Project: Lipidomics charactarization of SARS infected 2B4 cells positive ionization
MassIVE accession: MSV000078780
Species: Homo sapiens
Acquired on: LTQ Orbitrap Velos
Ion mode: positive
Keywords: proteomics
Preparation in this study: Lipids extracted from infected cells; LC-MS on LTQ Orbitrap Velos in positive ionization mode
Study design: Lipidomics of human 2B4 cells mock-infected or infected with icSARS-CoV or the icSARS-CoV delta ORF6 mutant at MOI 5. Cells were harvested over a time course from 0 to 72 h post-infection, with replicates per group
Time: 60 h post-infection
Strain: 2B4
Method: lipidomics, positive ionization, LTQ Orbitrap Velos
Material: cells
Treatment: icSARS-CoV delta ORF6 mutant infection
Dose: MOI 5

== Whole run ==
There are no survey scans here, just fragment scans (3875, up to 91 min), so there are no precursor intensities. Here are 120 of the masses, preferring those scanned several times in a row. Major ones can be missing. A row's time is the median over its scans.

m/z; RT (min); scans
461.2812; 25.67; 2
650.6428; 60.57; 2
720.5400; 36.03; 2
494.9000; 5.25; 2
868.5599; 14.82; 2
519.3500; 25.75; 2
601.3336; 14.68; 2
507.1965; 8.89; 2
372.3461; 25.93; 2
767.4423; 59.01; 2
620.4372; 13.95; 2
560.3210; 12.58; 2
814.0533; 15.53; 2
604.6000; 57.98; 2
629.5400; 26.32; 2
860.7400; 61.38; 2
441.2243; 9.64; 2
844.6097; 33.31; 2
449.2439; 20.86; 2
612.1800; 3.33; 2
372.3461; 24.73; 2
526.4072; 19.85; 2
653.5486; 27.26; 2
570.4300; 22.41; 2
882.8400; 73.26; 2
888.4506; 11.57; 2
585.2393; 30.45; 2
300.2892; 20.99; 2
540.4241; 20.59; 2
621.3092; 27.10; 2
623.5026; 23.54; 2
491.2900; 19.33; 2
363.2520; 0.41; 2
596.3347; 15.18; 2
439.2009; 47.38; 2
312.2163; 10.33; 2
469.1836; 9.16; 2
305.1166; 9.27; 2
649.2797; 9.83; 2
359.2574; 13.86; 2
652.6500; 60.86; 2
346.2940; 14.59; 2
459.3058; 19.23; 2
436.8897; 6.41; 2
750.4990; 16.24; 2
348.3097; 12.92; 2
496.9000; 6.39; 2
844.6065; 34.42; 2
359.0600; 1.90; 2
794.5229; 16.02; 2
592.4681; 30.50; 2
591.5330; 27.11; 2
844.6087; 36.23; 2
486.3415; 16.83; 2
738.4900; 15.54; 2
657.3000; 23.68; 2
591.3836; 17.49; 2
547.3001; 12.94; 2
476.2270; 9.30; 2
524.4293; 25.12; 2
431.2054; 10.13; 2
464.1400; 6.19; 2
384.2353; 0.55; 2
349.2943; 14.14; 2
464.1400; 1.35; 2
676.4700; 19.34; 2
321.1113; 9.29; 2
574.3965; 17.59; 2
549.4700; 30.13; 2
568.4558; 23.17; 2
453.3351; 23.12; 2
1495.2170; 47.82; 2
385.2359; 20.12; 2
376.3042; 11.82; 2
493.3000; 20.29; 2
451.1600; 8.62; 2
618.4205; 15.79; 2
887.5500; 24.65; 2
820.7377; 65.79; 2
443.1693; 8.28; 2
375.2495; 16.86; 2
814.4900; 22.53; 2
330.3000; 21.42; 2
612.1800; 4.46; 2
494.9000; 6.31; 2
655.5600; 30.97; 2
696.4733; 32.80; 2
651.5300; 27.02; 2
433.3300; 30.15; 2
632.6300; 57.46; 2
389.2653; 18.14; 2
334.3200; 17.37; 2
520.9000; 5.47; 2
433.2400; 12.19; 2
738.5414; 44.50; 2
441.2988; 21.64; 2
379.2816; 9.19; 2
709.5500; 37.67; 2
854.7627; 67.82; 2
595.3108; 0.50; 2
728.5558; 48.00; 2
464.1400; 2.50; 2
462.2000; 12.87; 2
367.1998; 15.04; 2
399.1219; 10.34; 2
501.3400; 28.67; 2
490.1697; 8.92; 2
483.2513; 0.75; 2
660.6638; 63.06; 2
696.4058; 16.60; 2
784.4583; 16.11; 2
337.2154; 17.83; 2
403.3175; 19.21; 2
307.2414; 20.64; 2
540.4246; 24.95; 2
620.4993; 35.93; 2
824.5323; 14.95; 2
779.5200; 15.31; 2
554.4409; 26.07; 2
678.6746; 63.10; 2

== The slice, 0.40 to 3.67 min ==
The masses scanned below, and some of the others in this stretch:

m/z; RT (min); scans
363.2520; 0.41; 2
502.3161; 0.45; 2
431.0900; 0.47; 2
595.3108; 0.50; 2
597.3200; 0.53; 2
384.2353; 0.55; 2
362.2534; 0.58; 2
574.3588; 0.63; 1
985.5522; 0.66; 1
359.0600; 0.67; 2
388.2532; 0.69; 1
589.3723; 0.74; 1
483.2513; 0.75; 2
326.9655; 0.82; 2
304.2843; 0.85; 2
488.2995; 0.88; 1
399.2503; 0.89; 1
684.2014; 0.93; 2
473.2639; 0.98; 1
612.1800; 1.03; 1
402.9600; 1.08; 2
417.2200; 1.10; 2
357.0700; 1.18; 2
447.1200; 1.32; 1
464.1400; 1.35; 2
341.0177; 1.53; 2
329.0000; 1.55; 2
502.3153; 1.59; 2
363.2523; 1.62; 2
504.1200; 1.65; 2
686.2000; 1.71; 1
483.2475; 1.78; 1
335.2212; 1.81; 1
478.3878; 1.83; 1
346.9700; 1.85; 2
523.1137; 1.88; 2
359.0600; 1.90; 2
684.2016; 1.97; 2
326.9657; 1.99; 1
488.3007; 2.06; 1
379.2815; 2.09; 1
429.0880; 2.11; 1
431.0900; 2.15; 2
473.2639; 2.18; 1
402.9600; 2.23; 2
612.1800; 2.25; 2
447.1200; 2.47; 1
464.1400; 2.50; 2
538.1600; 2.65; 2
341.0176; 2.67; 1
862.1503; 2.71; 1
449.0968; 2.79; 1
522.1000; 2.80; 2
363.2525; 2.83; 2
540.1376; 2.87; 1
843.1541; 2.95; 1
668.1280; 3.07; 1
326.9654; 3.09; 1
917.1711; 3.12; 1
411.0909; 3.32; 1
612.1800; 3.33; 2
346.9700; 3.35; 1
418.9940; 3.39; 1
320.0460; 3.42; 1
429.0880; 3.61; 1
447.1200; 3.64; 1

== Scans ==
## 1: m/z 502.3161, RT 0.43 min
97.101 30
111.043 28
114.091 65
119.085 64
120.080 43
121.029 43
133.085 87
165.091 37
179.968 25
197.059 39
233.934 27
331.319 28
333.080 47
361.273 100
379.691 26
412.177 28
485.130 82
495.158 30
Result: Ion formula probably C29H44NO6+. A better scan would help confirm this.

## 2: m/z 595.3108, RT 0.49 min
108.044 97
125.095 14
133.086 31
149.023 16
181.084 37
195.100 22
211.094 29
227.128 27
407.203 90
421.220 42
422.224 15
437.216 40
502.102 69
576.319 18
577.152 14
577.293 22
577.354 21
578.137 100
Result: Small ions: 108.044 C6H6NO+.

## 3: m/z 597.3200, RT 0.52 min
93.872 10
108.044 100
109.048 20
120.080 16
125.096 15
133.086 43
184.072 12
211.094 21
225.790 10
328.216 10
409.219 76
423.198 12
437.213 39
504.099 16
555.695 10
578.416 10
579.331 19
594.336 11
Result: Small ions: 125.096 C8H13O+, 120.080 C8H10N+. Commonly read as 120.080 (phenylalanine immonium), though other structures fit.

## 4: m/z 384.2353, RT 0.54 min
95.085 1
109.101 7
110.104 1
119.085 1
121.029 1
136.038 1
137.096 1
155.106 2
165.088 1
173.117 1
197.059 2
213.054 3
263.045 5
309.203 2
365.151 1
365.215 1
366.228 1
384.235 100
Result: Losses from the precursor: C2H5NO2 to 309.203. Small ions: 137.096 C9H13O+, 119.085 C9H11+, 109.101 C8H13+, 95.085 C7H11+.

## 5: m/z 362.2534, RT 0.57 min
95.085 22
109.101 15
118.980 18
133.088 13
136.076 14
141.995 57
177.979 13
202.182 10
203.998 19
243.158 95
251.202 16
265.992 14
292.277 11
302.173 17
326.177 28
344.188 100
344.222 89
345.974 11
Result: Small ions: 136.076 C8H10NO+, 109.101 C8H13+, 95.085 C7H11+.

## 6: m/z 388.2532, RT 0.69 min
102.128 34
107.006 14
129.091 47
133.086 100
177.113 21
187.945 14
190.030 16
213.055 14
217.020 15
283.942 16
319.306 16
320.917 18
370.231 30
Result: Peaks explained: 133.086 C6H13O3+, 129.091 C7H13O2+. Ion formula probably C16H38NO9+.

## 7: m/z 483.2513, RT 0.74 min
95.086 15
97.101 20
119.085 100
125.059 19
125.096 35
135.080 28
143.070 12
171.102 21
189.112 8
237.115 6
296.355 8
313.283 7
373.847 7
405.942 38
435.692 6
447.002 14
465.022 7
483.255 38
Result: Small ions: 171.102 C9H15O3+, 119.085 C9H11+, 97.101 C7H13+, 95.086 C7H11+.

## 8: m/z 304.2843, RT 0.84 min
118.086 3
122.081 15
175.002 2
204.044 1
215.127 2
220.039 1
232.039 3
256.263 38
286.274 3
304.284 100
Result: Peaks explained: 286.274 C17H36NO2+, 256.263 C16H34NO+, 122.081 C4H12NO3+, 118.086 C5H12NO2+. Tentatively N,N-bis(2-hydroxyethyl)tridecan-1-amine oxide, CCCCCCCCCCCCC[N+]([O-])(CCO)CCO or a related isomer (C17H37NO3, [M+H]+). Class: Organonitrogen compounds.
Ranked candidates for C17H37NO3 [M+H]+: N,N-bis(2-hydroxyethyl)tridecan-1-amine oxide, CCCCCCCCCCCCC[N+]([O-])(CCO)CCO, p=0.39 | none of these, p=0.61

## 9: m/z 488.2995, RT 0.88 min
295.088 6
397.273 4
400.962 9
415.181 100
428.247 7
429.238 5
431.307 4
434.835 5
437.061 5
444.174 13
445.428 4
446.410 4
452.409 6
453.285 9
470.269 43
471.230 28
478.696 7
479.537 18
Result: Ion formula probably C28H42NO6+. A better scan would help confirm this. Some main peaks are unassigned, so the spectrum may be mixed.

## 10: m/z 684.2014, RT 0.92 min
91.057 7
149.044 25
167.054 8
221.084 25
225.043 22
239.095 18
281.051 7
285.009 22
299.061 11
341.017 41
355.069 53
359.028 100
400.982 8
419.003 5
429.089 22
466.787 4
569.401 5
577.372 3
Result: Likely siloxane background ion.

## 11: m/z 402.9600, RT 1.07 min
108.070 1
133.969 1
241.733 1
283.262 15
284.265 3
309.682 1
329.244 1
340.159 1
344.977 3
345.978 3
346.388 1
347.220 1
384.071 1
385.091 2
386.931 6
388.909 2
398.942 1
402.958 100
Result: Likely inorganic or metal-containing ion. A better scan would help confirm this.

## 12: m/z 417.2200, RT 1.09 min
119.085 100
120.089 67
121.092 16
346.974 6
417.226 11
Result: Ranked ion formulas (unconfirmed): C23H33N2O3S+ 0.14. Small ions: 119.085 C9H11+.

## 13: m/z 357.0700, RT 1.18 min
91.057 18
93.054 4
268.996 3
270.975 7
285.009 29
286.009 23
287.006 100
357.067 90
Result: Ranked ion formulas (unconfirmed): C18H14FN2O3S+ 0.25.

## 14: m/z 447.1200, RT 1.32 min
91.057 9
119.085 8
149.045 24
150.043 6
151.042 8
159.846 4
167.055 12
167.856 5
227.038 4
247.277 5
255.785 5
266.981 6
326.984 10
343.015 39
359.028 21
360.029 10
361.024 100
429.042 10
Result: Ranked ion formulas (unconfirmed): C21H23N2O7S+ 0.09. Small ions: 119.085 C9H11+.

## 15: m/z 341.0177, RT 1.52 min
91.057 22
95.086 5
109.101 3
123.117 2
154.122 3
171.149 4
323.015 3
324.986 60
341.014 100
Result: Ranked ion formulas (unconfirmed): C14H14ClN2O2S2+ 0.13. Small ions: 95.086 C7H11+.

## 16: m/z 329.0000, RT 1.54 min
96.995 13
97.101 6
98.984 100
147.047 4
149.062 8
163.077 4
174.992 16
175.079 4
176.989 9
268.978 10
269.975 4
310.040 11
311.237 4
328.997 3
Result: Tentatively sultiame, NS(=O)(=O)c1ccc(N2CCCCS2(=O)=O)cc1 or a related isomer (C10H14N2O4S2, [M+K]+).
Ranked candidates for C10H14N2O4S2 [M+K]+: sultiame, NS(=O)(=O)c1ccc(N2CCCCS2(=O)=O)cc1, p=0.43 | none of these, p=0.57

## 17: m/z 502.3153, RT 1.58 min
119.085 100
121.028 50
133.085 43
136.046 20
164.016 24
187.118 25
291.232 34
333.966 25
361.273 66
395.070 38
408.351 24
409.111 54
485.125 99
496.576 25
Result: Ion formula probably C29H44NO6+. A better scan would help confirm this.

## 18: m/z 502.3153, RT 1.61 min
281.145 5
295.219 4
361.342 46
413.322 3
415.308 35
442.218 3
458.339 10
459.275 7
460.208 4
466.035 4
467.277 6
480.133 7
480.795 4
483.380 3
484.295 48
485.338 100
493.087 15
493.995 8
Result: Ion formula probably C29H44NO6+. A better scan would help confirm this. Some main peaks are unassigned, so the spectrum may be mixed.

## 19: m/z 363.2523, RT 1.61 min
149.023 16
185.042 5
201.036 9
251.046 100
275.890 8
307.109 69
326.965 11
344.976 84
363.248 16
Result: Ion formula probably C22H35O4+. Some main peaks are unassigned, so the spectrum may be mixed.

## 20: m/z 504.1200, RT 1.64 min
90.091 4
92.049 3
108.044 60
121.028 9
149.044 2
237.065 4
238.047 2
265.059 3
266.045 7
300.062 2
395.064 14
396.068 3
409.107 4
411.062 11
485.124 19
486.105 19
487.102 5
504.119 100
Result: Small ions: 92.049 C6H6N+, 90.091 C4H12NO+.

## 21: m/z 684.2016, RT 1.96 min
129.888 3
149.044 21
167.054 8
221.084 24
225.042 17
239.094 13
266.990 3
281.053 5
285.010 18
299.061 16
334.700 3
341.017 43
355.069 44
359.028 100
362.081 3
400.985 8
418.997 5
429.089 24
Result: Likely siloxane background ion.

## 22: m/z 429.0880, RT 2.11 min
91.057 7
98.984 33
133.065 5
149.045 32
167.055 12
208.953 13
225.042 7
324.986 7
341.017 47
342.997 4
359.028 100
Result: Likely siloxane background ion.

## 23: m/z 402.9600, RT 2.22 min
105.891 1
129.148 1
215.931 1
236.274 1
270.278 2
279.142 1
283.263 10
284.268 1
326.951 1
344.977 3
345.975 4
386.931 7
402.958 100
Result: Likely inorganic or metal-containing ion. A better scan would help confirm this.

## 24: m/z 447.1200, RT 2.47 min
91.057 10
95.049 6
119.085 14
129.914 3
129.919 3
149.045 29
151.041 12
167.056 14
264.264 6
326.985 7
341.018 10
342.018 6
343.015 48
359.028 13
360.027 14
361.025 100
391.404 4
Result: Ranked ion formulas (unconfirmed): C21H23N2O7S+ 0.10. Small ions: 119.085 C9H11+.

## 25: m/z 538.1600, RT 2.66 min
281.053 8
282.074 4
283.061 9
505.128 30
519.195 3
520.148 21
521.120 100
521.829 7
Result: Ranked ion formulas (unconfirmed): C30H24N3O7+ 0.15. Losses from the precursor: H2O to 520.148.

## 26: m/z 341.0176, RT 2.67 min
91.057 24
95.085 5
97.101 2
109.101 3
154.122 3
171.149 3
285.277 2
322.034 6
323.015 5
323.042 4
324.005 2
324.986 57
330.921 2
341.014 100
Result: Ranked ion formulas (unconfirmed): C14H14ClN2O2S2+ 0.09. Small ions: 95.085 C7H11+.

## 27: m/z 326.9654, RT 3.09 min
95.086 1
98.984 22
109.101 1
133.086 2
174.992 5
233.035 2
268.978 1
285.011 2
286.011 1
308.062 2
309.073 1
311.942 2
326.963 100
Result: Unassigned.

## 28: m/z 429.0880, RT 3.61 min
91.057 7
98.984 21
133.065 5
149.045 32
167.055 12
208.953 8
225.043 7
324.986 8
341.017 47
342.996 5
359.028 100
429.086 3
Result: Likely siloxane background ion.

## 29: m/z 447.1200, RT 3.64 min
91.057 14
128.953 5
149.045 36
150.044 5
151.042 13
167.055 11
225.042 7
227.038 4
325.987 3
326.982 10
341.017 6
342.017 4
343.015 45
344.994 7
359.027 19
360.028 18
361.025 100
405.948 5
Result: Ranked ion formulas (unconfirmed): C21H23N2O7S+ 0.13.

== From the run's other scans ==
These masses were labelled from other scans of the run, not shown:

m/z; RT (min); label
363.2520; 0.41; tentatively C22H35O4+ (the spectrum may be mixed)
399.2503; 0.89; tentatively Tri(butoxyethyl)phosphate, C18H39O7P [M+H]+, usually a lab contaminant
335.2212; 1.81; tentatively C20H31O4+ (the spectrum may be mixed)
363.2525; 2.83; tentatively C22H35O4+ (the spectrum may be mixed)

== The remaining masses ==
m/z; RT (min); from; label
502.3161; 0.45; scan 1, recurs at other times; tentatively C29H44NO6+ (perhaps background, or a peak's tail)
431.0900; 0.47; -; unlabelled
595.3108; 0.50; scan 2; unlabelled
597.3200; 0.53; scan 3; unlabelled
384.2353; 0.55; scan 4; unlabelled
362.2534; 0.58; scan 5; unlabelled
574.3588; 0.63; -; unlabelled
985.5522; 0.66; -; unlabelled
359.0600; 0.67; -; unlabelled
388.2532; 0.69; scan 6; tentatively C16H38NO9+
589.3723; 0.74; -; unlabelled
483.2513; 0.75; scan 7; unlabelled
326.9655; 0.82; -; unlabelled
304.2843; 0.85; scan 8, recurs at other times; tentatively N,N-bis(2-hydroxyethyl)tridecan-1-amine oxide or an isomer, C17H37NO3 [M+H]+, usually a lab contaminant (perhaps background, or a peak's tail)
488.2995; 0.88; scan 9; tentatively C28H42NO6+ (the spectrum may be mixed)
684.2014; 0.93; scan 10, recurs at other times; probably a siloxane background ion (perhaps background, or a peak's tail)
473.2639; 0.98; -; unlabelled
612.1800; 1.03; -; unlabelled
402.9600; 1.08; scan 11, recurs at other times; probably an inorganic or metal-containing ion (perhaps background, or a peak's tail)
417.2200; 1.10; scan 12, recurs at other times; unlabelled (perhaps background, or a peak's tail)
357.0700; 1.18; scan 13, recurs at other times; unlabelled (perhaps background, or a peak's tail)
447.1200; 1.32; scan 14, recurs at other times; unlabelled (perhaps background, or a peak's tail)
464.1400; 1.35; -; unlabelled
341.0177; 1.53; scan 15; unlabelled
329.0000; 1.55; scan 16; tentatively sultiame or an isomer, C10H14N2O4S2 [M+K]+
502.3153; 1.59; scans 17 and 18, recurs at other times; tentatively C29H44NO6+ (perhaps background, or a peak's tail)
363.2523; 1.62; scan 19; tentatively C22H35O4+ (the spectrum may be mixed)
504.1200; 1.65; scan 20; unlabelled
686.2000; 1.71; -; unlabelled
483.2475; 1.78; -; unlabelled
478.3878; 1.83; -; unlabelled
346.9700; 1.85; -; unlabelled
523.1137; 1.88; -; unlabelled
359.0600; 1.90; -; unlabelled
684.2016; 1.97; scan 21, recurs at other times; probably a siloxane background ion (perhaps background, or a peak's tail)
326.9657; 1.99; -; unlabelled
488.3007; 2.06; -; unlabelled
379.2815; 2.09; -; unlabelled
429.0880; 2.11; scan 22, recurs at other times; probably a siloxane background ion (perhaps background, or a peak's tail)
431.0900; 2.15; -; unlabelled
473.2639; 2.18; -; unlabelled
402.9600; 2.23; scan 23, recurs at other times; probably an inorganic or metal-containing ion (perhaps background, or a peak's tail)
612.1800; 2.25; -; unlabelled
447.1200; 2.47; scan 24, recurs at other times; unlabelled (perhaps background, or a peak's tail)
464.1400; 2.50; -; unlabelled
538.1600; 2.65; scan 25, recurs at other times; unlabelled (perhaps background, or a peak's tail)
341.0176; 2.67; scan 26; unlabelled
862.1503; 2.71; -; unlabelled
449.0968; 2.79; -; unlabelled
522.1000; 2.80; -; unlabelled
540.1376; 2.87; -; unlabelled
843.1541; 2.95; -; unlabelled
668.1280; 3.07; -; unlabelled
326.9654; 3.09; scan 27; unlabelled
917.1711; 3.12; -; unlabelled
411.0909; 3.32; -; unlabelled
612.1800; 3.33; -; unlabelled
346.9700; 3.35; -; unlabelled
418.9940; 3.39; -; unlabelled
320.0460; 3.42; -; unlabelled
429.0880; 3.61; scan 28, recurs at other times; probably a siloxane background ion (perhaps background, or a peak's tail)
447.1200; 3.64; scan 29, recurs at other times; unlabelled (perhaps background, or a peak's tail)